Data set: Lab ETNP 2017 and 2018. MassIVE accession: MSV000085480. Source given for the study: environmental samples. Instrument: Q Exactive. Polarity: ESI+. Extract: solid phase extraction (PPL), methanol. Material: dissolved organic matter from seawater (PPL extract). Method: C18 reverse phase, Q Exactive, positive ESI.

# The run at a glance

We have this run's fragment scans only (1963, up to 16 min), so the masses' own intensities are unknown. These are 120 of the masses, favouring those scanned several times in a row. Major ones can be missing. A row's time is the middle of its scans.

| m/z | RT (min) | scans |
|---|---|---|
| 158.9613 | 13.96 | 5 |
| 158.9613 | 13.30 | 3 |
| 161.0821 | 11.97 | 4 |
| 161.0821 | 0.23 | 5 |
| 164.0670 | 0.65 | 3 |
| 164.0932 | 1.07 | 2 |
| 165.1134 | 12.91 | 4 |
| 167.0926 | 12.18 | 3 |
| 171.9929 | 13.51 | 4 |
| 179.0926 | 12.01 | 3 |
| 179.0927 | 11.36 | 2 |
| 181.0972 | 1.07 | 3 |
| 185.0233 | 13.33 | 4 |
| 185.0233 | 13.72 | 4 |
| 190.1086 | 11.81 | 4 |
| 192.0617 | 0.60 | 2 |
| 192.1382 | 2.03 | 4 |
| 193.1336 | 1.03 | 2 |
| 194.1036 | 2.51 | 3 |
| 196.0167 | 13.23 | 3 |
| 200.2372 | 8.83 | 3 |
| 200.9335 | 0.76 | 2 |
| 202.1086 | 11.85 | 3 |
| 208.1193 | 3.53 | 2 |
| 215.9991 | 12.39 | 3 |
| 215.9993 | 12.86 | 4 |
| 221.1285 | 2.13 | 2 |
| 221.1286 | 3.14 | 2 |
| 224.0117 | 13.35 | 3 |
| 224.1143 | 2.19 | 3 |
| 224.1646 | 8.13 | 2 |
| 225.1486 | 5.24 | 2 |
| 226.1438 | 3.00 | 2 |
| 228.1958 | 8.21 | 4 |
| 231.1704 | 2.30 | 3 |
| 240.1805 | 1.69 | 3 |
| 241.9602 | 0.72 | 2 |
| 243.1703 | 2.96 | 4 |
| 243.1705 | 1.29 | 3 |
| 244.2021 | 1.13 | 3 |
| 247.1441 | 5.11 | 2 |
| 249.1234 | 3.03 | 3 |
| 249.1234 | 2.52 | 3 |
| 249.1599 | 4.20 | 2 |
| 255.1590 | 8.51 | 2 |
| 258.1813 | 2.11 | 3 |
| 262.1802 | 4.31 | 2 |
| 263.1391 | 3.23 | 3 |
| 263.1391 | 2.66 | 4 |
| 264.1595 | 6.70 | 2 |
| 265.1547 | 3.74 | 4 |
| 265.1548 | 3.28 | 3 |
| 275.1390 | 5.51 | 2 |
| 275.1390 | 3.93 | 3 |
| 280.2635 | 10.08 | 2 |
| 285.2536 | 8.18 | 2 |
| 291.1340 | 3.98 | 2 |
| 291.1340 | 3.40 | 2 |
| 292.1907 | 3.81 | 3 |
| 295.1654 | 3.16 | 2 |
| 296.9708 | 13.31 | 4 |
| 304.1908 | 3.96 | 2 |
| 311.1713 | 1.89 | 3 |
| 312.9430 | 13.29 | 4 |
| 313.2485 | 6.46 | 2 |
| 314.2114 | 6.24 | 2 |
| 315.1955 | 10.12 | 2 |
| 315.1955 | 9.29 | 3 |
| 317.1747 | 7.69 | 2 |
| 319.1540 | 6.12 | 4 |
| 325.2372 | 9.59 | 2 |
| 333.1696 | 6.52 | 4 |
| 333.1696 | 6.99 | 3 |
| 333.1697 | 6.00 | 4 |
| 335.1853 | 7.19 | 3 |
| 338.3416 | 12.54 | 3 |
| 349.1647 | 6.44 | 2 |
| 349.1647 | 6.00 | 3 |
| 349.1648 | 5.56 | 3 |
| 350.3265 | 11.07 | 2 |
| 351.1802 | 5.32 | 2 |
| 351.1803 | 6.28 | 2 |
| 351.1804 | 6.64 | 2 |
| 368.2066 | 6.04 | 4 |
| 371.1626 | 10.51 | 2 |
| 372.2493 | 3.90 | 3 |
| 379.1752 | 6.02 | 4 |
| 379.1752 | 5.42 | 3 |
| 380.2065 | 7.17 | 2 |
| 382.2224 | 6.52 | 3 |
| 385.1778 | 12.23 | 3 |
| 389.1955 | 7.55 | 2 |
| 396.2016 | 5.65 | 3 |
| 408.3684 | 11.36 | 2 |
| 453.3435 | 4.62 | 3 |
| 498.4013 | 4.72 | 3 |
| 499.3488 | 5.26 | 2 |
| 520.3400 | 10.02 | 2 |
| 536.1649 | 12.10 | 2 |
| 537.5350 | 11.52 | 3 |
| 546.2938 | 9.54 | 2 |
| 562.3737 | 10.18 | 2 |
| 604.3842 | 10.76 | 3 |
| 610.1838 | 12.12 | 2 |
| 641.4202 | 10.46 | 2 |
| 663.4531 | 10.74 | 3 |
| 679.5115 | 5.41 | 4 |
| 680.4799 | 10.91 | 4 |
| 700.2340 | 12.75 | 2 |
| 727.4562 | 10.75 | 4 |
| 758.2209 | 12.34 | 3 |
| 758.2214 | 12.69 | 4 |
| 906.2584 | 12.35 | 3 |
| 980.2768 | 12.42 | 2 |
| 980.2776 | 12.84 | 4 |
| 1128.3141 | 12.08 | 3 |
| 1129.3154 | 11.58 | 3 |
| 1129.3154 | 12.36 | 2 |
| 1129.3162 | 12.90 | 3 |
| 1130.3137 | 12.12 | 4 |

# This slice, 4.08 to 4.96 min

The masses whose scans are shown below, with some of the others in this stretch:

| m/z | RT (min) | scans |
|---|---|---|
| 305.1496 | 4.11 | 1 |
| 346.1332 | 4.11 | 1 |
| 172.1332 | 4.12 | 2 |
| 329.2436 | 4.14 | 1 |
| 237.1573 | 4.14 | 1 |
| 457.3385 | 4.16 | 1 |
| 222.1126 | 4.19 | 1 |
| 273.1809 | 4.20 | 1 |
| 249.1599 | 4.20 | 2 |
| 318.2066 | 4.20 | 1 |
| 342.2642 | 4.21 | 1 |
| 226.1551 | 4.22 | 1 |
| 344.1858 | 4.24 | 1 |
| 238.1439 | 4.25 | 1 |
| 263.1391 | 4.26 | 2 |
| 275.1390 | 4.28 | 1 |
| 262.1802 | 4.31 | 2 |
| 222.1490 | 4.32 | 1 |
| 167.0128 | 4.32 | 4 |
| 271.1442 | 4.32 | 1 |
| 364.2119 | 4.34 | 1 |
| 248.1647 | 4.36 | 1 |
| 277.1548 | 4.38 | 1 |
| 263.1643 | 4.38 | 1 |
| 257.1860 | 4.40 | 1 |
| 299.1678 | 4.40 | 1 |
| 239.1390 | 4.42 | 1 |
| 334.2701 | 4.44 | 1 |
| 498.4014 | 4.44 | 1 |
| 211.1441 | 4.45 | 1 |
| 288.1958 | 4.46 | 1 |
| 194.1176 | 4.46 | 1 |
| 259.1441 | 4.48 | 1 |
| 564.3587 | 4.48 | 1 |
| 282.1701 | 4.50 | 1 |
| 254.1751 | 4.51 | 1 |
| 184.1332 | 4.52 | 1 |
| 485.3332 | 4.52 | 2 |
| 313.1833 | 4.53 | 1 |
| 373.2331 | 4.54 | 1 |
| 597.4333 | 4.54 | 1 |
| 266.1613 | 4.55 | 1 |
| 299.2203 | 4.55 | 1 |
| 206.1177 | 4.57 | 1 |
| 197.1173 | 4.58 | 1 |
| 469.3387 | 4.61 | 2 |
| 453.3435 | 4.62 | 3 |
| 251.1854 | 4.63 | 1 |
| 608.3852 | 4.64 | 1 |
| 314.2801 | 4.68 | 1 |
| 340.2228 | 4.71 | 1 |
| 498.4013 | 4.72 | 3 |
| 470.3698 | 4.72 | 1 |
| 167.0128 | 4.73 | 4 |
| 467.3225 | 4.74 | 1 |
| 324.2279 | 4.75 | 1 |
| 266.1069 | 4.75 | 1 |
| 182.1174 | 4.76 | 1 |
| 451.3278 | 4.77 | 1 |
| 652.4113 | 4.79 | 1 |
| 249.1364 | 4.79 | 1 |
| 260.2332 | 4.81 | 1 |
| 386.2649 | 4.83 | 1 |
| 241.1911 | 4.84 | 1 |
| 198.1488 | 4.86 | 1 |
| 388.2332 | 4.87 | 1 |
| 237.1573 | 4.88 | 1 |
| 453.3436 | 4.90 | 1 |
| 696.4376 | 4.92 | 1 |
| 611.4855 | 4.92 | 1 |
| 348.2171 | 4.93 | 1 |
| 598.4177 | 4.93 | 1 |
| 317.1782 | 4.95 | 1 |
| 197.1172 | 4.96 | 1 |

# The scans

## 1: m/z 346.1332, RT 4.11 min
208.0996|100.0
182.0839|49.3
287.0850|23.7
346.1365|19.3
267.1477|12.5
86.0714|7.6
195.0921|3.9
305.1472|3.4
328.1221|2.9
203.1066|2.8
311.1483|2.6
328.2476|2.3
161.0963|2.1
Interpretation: Ranked ion formulas (unconfirmed): C16H20N5O2S+ 0.85. Top candidate: [M+H]+ of C16H19N5O2S. Assuming C16H20N5O2S+: fragment formulas: 287.0850 C15H15N2O2S+, 86.0714 C3H8N3+.

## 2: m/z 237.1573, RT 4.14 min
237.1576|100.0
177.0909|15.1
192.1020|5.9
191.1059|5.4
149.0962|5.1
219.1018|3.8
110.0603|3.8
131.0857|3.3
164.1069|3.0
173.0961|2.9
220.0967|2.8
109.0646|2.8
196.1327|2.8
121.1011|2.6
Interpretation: No annotation.

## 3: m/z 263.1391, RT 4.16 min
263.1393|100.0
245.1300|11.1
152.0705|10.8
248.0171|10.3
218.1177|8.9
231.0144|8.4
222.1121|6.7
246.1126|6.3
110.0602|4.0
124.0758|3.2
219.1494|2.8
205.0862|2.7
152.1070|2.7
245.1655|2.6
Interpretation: Composition C14H19N2O3+; not identified further. Confidence 0.98.
Annotated peaks:
  110.0602 = C6H8NO+ (C8H11NO2 lost)
  124.0758 = C7H10NO+ (C7H9NO2 lost)
  152.0705 = C8H10NO2+ (C6H9NO lost)
  152.1070 = C9H14NO+ (C5H5NO2 lost)
  205.0862 = C12H13O3+ (C2H6N2 lost)
  218.1177 = C13H16NO2+ (CH3NO lost)
  219.1494 = C13H19N2O+ (CO2 lost)
  222.1121 = C12H16NO3+ (C2H3N lost)
  246.1126 = C14H16NO3+ (NH3 lost)
  263.1393 = C14H19N2O3+ precursor

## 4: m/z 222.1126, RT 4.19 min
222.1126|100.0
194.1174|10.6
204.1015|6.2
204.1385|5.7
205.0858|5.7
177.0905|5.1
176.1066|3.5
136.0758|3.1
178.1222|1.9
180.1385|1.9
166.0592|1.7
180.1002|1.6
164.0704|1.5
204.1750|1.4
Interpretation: Likely formula C12H15NO3 ([M+H]+, ion C12H16NO3+). Confidence 0.76.
Annotated peaks:
  136.0758 = C8H10NO+ (C4H6O2 lost)
  164.0704 = C9H10NO2+ (C3H6O lost)
  176.1066 = C11H14NO+ (CH2O2 lost)
  177.0905 = C11H13O2+ (CH3NO lost)
  178.1222 = C11H16NO+ (CO2 lost)
  194.1174 = C11H16NO2+ (CO lost)
  204.1015 = C12H14NO2+ (H2O lost)
  205.0858 = C12H13O3+ (NH3 lost)
  222.1126 = C12H16NO3+ precursor

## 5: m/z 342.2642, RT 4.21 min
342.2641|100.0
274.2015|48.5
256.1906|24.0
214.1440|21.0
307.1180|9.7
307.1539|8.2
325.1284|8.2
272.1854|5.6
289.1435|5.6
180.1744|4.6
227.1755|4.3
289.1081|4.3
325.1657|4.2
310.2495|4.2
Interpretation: Best ion formula, uncertain: C19H36NO4+. Confidence 0.72.
Annotated peaks:
  180.1744 = C12H22N+ (C7H14O4 lost)
  214.1440 = C11H20NO3+ (C8H16O lost)
  256.1906 = C14H26NO3+ (C5H10O lost)
  272.1854 = C14H26NO4+ (C5H10 lost)
  274.2015 = C14H28NO4+ (C5H8 lost)
  342.2641 = C19H36NO4+ precursor

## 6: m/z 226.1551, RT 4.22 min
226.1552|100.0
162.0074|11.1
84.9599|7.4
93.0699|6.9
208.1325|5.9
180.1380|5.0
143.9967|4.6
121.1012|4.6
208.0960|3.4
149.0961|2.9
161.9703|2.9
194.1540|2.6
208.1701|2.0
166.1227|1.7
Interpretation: Small ions: 166.1227 C10H16NO+, 149.0961 C10H13O+, 121.1012 C9H13+, 93.0699 C7H9+.

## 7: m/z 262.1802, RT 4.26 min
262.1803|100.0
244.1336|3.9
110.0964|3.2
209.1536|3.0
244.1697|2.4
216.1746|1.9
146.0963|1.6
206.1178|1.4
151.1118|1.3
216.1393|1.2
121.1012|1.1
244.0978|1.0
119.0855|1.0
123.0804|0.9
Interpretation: Composition C16H24NO2+; not identified further. Confidence 0.99.
Annotated peaks:
  110.0964 = C7H12N+ (C9H12O2 lost)
  119.0855 = C9H11+ (C7H13NO2 lost)
  121.1012 = C9H13+ (C7H11NO2 lost)
  123.0804 = C8H11O+ (C8H13NO lost)
  146.0963 = C10H12N+ (C6H12O2 lost)
  151.1118 = C10H15O+ (C6H9NO lost)
  206.1178 = C12H16NO2+ (C4H8 lost)
  209.1536 = C13H21O2+ (C3H3N lost)
  216.1393 = C14H18NO+ (C2H6O lost)
  216.1746 = C15H22N+ (CH2O2 lost)
  244.1697 = C16H22NO+ (H2O lost)
  262.1803 = C16H24NO2+ precursor

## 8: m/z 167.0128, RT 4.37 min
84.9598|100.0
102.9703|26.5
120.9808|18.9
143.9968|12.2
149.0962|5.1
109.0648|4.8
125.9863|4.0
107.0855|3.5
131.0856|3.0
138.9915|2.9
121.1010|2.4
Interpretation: Likely inorganic or metal-containing ion. Confidence 0.80.

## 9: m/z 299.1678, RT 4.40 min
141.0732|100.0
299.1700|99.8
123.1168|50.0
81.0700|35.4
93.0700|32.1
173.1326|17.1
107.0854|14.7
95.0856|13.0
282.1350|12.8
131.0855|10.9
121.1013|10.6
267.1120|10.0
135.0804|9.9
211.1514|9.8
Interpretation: Ranked ion formulas (unconfirmed): C16H27O3S+ 0.62. Assuming C16H27O3S+: assigned product ions: 211.1514 C13H23S+, 173.1326 C13H17+, 141.0732 C8H13S+, 135.0804 C9H11O+, 131.0855 C10H11+, 123.1168 C9H15+, 121.1013 C9H13+, 107.0854 C8H11+, 95.0856 C7H11+, 93.0700 C7H9+, 81.0700 C6H9+.

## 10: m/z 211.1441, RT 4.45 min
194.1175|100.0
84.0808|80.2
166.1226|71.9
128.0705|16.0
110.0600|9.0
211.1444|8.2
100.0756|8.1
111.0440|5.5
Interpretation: Likely formula C11H18N2O2 ([M+H]+, ion C11H19N2O2+). Confidence 0.74.
Annotated peaks:
  84.0808 = C5H10N+ (C6H9NO2 lost)
  100.0756 = C5H10NO+ (C6H9NO lost)
  110.0600 = C6H8NO+ (C5H11NO lost)
  111.0440 = C6H7O2+ (C5H12N2 lost)
  128.0705 = C6H10NO2+ (C5H9N lost)
  166.1226 = C10H16NO+ (CH3NO lost)
  194.1175 = C11H16NO2+ (NH3 lost)
  211.1444 = C11H19N2O2+ precursor

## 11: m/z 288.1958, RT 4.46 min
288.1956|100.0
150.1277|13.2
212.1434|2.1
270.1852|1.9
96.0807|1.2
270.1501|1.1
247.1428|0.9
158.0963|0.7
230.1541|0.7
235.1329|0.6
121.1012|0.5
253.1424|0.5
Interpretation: Composition C18H26NO2+; not identified further. Confidence 0.99.
Annotated peaks:
  96.0807 = C6H10N+ (C12H16O2 lost)
  121.1012 = C9H13+ (C9H13NO2 lost)
  150.1277 = C10H16N+ (C8H10O2 lost)
  158.0963 = C11H12N+ (C7H14O2 lost)
  212.1434 = C15H18N+ (C3H8O2 lost)
  230.1541 = C15H20NO+ (C3H6O lost)
  270.1852 = C18H24NO+ (H2O lost)
  288.1956 = C18H26NO2+ precursor

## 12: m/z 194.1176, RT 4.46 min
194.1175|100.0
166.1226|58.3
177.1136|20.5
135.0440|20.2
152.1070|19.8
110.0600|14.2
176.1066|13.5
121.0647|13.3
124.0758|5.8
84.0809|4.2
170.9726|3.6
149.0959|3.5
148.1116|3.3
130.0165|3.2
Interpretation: Composition C11H16NO2+; not identified further. Confidence 0.96.
Annotated peaks:
  84.0809 = C5H10N+ (C6H6O2 lost)
  110.0600 = C6H8NO+ (C5H8O lost)
  121.0647 = C8H9O+ (C3H7NO lost)
  124.0758 = C7H10NO+ (C4H6O lost)
  135.0440 = C8H7O2+ (C3H9N lost)
  148.1116 = C10H14N+ (CH2O2 lost)
  149.0959 = C10H13O+ (CH3NO lost)
  152.1070 = C9H14NO+ (C2H2O lost)
  166.1226 = C10H16NO+ (CO lost)
  176.1066 = C11H14NO+ (H2O lost)
  194.1175 = C11H16NO2+ precursor

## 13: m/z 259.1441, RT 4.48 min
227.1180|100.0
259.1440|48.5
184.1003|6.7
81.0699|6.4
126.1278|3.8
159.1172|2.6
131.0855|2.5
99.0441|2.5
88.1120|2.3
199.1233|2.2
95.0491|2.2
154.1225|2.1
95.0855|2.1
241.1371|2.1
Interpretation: Likely formula C15H18N2O2 ([M+H]+, ion C15H19N2O2+). Confidence 0.81.
Annotated peaks:
  81.0699 = C6H9+ (C9H10N2O2 lost)
  227.1180 = C14H15N2O+ (CH4O lost)
  259.1440 = C15H19N2O2+ precursor

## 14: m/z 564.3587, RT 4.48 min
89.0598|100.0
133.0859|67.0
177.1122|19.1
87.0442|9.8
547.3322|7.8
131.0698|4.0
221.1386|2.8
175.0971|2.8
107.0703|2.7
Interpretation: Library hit: dodecaethylene glycol; C24H50O13; [M+NH4]+; OCCOCCOCCOCCOCCOCCOCCOCCOCCOCCOCCOCCO. Class: Organooxygen compounds.
Annotated peaks:
  87.0442 = C4H7O2+
  89.0598 = C4H9O2+ from *CCOCCO
  131.0698 = C6H11O3+
  133.0859 = C6H13O3+ from *CCOCCOCCO
  175.0971 = C8H15O4+
  177.1122 = C8H17O4+ from *CCOCCOCCOCCO
  221.1386 = C10H21O5+ from *CCOCCOCCOCCOCCO
  547.3322 = C24H51O13+ (NH3 lost)

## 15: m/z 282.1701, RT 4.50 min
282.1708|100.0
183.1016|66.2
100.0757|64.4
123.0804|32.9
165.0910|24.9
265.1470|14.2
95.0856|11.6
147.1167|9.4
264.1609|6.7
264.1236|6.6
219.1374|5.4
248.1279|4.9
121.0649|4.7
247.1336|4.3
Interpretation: Composition C15H24NO4+; not identified further. Confidence 1.00.
Annotated peaks:
  95.0856 = C7H11+ (C8H13NO4 lost)
  100.0757 = C5H10NO+ (C10H14O3 lost)
  121.0649 = C8H9O+ (C7H15NO3 lost)
  123.0804 = C8H11O+ (C7H13NO3 lost)
  147.1167 = C11H15+ (C4H9NO4 lost)
  165.0910 = C10H13O2+ (C5H11NO2 lost)
  183.1016 = C10H15O3+ (C5H9NO lost)
  219.1374 = C14H19O2+ (CH5NO2 lost)
  247.1336 = C15H19O3+ (H2O + NH3 lost)
  248.1279 = C14H18NO3+
  282.1708 = C15H24NO4+ precursor

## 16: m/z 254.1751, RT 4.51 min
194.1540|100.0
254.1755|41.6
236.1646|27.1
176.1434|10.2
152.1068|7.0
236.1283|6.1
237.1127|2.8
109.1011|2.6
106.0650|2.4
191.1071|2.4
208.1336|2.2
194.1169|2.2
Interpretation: Likely formula C14H23NO3 ([M+H]+, ion C14H24NO3+). Confidence 0.75.
Annotated peaks:
  152.1068 = C9H14NO+ (C5H10O2 lost)
  176.1434 = C12H18N+ (C2H6O3 lost)
  194.1540 = C12H20NO+ (C2H4O2 lost)
  236.1646 = C14H22NO2+ (H2O lost)
  254.1755 = C14H24NO3+ precursor

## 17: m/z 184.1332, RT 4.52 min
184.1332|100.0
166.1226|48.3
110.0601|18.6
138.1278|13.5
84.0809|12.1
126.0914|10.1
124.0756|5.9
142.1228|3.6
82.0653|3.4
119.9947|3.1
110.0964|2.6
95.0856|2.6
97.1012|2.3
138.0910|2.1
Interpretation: Likely formula C10H17NO2 ([M+H]+, ion C10H18NO2+). Confidence 0.74.
Annotated peaks:
  82.0653 = C5H8N+ (C5H10O2 lost)
  84.0809 = C5H10N+ (C5H8O2 lost)
  95.0856 = C7H11+ (C3H7NO2 lost)
  97.1012 = C7H13+ (C3H5NO2 lost)
  110.0601 = C6H8NO+ (C4H10O lost)
  110.0964 = C7H12N+ (C3H6O2 lost)
  124.0756 = C7H10NO+ (C3H8O lost)
  126.0914 = C7H12NO+ (C3H6O lost)
  138.0910 = C8H12NO+ (C2H6O lost)
  138.1278 = C9H16N+ (CH2O2 lost)
  142.1228 = C8H16NO+ (C2H2O lost)
  166.1226 = C10H16NO+ (H2O lost)
  184.1332 = C10H18NO2+ precursor

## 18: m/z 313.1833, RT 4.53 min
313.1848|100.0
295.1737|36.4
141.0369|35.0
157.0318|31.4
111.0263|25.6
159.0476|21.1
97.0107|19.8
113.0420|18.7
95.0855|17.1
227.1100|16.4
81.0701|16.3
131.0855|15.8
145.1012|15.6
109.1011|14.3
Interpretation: Best ion formula, uncertain: C17H29O3S+. Confidence 0.85.
Annotated peaks:
  81.0701 = C6H9+
  95.0855 = C7H11+
  97.0107 = C5H5S+
  109.1011 = C8H13+
  111.0263 = C6H7S+
  113.0420 = C6H9S+
  131.0855 = C10H11+
  141.0369 = C7H9OS+ (C10H20O2 lost)
  145.1012 = C11H13+
  157.0318 = C7H9O2S+ (C10H20O lost)
  159.0476 = C7H11O2S+ (C10H18O lost)
  227.1100 = C12H19O2S+ (C5H10O lost)
  295.1737 = C17H27O2S+ (H2O lost)
  313.1848 = C17H29O3S+ precursor

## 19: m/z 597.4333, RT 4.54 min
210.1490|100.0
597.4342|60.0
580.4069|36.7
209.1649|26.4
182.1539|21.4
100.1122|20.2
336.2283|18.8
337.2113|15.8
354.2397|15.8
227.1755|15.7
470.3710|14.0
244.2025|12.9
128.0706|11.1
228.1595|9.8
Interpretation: Likely formula C30H56N6O6 ([M+H]+, ion C30H57N6O6+). Confidence 0.95. Class: Fatty Acyls.
Annotated peaks:
  100.1122 = C6H14N+
  128.0706 = C6H10NO2+
  182.1539 = C11H20NO+
  209.1649 = C12H21N2O+
  210.1490 = C12H20NO2+
  227.1755 = C12H23N2O2+
  228.1595 = C12H22NO3+
  244.2025 = C12H26N3O2+
  336.2283 = C18H30N3O3+
  354.2397 = C18H32N3O4+
  470.3710 = C24H48N5O4+ (C6H9NO2 lost)
  580.4069 = C30H54N5O6+ (NH3 lost)
  597.4342 = C30H57N6O6+ precursor
Ranked candidates for C30H56N6O6 [M+H]+:
  NC(=O)CCCCC(=O)NCCCCCCNC(=O)CCCCC(=O)NCCCCCCNC(=O)CCCCC(N)=O (in silico), p=14%
  other, p=86%

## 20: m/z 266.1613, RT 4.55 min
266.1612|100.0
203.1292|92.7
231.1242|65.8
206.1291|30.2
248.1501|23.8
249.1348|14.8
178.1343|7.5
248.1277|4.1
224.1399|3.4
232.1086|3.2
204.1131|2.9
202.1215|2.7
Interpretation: Likely formula C12H19N5O2 ([M+H]+, ion C12H20N5O2+). Confidence 0.76.
Annotated peaks:
  178.1343 = C10H16N3+ (C2H4N2O2 lost)
  203.1292 = C11H15N4+ (CH5NO2 lost)
  206.1291 = C11H16N3O+ (CH4N2O lost)
  231.1242 = C12H15N4O+ (H2O + NH3 lost)
  248.1501 = C12H18N5O+ (H2O lost)
  249.1348 = C12H17N4O2+ (NH3 lost)
  266.1612 = C12H20N5O2+ precursor

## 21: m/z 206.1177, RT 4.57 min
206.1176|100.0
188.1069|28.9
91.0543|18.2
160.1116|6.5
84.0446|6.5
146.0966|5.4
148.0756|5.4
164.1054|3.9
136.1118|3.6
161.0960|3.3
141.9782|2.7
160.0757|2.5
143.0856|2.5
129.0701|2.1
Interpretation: Composition C12H16NO2+; not identified further. Confidence 0.99.
Annotated peaks:
  84.0446 = C4H6NO+ (C8H10O lost)
  91.0543 = C7H7+ (C5H9NO2 lost)
  129.0701 = C10H9+ (C2H7NO2 lost)
  136.1118 = C9H14N+ (C3H2O2 lost)
  143.0856 = C11H11+ (CH5NO2 lost)
  146.0966 = C10H12N+ (C2H4O2 lost)
  148.0756 = C9H10NO+ (C3H6O lost)
  160.0757 = C10H10NO+ (C2H6O lost)
  160.1116 = C11H14N+ (CH2O2 lost)
  161.0960 = C11H13O+ (CH3NO lost)
  188.1069 = C12H14NO+ (H2O lost)
  206.1176 = C12H16NO2+ precursor

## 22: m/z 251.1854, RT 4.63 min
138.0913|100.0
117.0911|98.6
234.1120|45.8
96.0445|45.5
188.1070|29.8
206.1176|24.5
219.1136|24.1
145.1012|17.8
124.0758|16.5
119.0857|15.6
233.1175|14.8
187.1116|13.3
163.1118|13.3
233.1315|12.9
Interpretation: Small ions: 138.0913 C8H12NO+, 124.0758 C7H10NO+, 117.0911 C6H13O2+, 96.0445 C5H6NO+.

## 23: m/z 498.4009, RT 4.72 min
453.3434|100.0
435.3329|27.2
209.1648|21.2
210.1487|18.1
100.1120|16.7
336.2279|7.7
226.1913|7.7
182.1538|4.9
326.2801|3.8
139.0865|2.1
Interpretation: Losses from the precursor: C2H7N to 453.3434. Small ions: 100.1120 C6H14N+.

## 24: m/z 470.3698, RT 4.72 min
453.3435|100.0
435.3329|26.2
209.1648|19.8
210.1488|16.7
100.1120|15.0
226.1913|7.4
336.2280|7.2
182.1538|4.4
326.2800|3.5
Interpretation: [M+NH4]+ of C24H44N4O4; best candidate, uncertain: O=C1CCCCC(=O)NCCCCCCNC(=O)CCCCC(=O)NCCCCCCN1. Confidence 0.68. Class: Lactams.
Annotated peaks:
  100.1120 = C6H14N+
  182.1538 = C11H20NO+
  209.1648 = C12H21N2O+
  210.1488 = C12H20NO2+
  226.1913 = C12H24N3O+
  435.3329 = C24H43N4O3+ (H2O + NH3 lost)
  453.3435 = C24H45N4O4+ (NH3 lost)
Ranked candidates for C24H44N4O4 [M+NH4]+:
  O=C1CCCCC(=O)NCCCCCCNC(=O)CCCCC(=O)NCCCCCCN1, p=68%
  other, p=32%

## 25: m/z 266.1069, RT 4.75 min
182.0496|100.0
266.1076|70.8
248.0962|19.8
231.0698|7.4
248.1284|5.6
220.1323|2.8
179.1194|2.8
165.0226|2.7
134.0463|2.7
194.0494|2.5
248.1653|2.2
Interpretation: [M+H]+ of C11H15N5OS, probably CSc1nc(NCC=C(C)CO)c2[nH]cnc2n1. Confidence 0.79. Class: Imidazopyrimidines.
Annotated peaks:
  182.0496 = C6H8N5S+ from *Nc1nc(SC)nc2nc[nH]c12
  231.0698 = C11H11N4S+ (H2O + NH3 lost)
  248.0962 = C11H14N5S+ (H2O lost)
  266.1076 = C11H16N5OS+ precursor
Ranked candidates for C11H15N5OS [M+H]+:
  CSc1nc(NCC=C(C)CO)c2[nH]cnc2n1, p=79%
  other, p=21%

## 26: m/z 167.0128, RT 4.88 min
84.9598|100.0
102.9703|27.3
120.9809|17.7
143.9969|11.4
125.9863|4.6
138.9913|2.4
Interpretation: Likely inorganic or metal-containing ion. Confidence 0.80.

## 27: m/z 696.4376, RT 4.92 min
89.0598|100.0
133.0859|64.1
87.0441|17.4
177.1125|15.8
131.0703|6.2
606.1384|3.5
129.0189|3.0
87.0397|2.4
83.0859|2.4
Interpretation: [M+NH4]+ of C30H62O16, probably HO-PEG15-OH, OCCOCCOCCOCCOCCOCCOCCOCCOCCOCCOCCOCCOCCOCCOCCO. Confidence 0.88. Class: Organooxygen compounds.
Annotated peaks:
  87.0441 = C4H7O2+
  89.0598 = C4H9O2+ from *CCOCCO
  131.0703 = C6H11O3+
  133.0859 = C6H13O3+ from *CCOCCOCCO
  177.1125 = C8H17O4+ from *CCOCCOCCOCCO
Ranked candidates for C30H62O16 [M+NH4]+:
  HO-PEG15-OH, OCCOCCOCCOCCOCCOCCOCCOCCOCCOCCOCCOCCOCCOCCOCCO, p=88%
  other, p=12%

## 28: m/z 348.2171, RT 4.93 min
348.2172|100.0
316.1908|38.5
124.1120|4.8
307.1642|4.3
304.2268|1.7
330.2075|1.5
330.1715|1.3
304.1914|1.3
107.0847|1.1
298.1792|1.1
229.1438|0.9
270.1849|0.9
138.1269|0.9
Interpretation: Likely formula C20H29NO4 ([M+H]+, ion C20H30NO4+). Confidence 0.84.
Annotated peaks:
  124.1120 = C8H14N+
  304.2268 = C19H30NO2+ (CO2 lost)
  316.1908 = C19H26NO3+ (CH4O lost)
  348.2172 = C20H30NO4+ precursor

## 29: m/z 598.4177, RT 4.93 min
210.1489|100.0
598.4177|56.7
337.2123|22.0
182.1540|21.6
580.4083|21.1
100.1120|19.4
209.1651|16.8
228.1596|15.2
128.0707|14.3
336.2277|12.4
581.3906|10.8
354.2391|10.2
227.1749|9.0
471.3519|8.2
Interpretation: Likely formula C30H55N5O7 ([M+H]+, ion C30H56N5O7+). Confidence 0.89.
Annotated peaks:
  100.1120 = C6H14N+
  128.0707 = C6H10NO2+
  182.1540 = C11H20NO+
  209.1651 = C12H21N2O+
  210.1489 = C12H20NO2+
  227.1749 = C12H23N2O2+
  228.1596 = C12H22NO3+
  336.2277 = C18H30N3O3+
  337.2123 = C18H29N2O4+
  354.2391 = C18H32N3O4+
  580.4083 = C30H54N5O6+ (H2O lost)
  581.3906 = C30H53N4O7+ (NH3 lost)
  598.4177 = C30H56N5O7+ precursor

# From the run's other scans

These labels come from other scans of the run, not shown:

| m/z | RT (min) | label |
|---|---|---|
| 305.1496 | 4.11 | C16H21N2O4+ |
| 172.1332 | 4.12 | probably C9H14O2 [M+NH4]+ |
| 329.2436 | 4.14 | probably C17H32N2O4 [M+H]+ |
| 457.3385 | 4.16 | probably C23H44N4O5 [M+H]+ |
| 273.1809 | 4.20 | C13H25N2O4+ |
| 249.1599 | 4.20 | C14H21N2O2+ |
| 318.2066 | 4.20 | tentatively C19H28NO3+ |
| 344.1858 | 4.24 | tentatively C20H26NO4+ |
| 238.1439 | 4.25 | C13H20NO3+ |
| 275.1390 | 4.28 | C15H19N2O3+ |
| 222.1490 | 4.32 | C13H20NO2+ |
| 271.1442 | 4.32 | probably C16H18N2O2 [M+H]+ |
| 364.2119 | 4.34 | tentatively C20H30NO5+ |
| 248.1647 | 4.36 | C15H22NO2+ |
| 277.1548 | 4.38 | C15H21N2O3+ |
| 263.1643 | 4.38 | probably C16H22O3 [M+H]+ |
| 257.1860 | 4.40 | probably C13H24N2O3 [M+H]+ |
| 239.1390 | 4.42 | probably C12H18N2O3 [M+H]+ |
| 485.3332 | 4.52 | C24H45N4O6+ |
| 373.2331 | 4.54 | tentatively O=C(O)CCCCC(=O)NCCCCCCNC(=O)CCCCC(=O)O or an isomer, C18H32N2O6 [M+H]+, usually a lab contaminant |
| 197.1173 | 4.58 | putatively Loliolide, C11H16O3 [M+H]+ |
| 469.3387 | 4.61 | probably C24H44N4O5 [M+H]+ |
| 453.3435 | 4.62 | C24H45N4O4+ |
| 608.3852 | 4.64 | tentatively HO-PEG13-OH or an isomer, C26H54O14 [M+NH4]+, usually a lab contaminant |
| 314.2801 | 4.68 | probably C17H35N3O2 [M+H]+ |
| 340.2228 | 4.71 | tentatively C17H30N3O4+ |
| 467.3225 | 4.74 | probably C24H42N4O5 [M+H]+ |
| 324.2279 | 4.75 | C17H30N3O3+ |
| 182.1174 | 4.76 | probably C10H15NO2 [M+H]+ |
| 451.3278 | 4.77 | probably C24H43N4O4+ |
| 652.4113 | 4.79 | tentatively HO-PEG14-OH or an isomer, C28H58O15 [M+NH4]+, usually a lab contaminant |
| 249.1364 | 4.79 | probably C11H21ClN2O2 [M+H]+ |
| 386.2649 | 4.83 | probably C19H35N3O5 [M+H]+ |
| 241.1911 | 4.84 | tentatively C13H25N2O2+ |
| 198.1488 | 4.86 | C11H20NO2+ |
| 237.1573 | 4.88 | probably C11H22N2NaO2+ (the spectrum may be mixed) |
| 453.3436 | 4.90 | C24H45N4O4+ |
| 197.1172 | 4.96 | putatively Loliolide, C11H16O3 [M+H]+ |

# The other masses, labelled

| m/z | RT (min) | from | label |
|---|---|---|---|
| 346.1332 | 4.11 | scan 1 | no label |
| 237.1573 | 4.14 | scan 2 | no label |
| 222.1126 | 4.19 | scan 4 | probably C12H15NO3 [M+H]+ |
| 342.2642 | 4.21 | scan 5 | tentatively C19H36NO4+ |
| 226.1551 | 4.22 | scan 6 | no label |
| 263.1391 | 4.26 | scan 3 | C14H19N2O3+ |
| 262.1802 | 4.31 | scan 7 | C16H24NO2+ |
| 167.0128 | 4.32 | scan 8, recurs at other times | probably an inorganic or metal-containing ion (perhaps background, or a peak's tail) |
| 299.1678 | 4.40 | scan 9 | no label |
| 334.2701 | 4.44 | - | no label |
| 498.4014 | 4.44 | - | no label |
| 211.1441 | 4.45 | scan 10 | probably C11H18N2O2 [M+H]+ |
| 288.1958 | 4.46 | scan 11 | C18H26NO2+ |
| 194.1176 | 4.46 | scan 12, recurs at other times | C11H16NO2+ (perhaps background, or a peak's tail) |
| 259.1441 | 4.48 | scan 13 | probably C15H18N2O2 [M+H]+ |
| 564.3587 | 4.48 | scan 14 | putatively dodecaethylene glycol, C24H50O13 [M+NH4]+, usually a lab contaminant |
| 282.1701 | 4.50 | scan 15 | C15H24NO4+ |
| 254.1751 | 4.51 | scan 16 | probably C14H23NO3 [M+H]+ |
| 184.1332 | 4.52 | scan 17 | probably C10H17NO2 [M+H]+ |
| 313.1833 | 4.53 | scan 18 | tentatively C17H29O3S+ |
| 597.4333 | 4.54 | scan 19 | probably C30H56N6O6 [M+H]+ |
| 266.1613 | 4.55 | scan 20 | probably C12H19N5O2 [M+H]+ |
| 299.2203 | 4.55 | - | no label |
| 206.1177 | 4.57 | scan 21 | C12H16NO2+ |
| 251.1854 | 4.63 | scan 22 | no label |
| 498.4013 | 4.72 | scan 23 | no label |
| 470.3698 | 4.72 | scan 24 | tentatively O=C1CCCCC(=O)NCCCCCCNC(=O)CCCCC(=O)NCCCCCCN1, C24H44N4O4 [M+NH4]+, usually a lab contaminant |
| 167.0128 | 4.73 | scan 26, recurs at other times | probably an inorganic or metal-containing ion (perhaps background, or a peak's tail) |
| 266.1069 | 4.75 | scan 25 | likely CSc1nc(NCC=C(C)CO)c2[nH]cnc2n1, C11H15N5OS [M+H]+ |
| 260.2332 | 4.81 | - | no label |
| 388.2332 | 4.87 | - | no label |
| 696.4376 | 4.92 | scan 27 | likely HO-PEG15-OH, C30H62O16 [M+NH4]+, usually a lab contaminant |
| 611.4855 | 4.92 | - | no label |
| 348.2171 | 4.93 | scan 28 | probably C20H29NO4 [M+H]+ |
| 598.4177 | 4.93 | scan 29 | probably C30H55N5O7 [M+H]+ |
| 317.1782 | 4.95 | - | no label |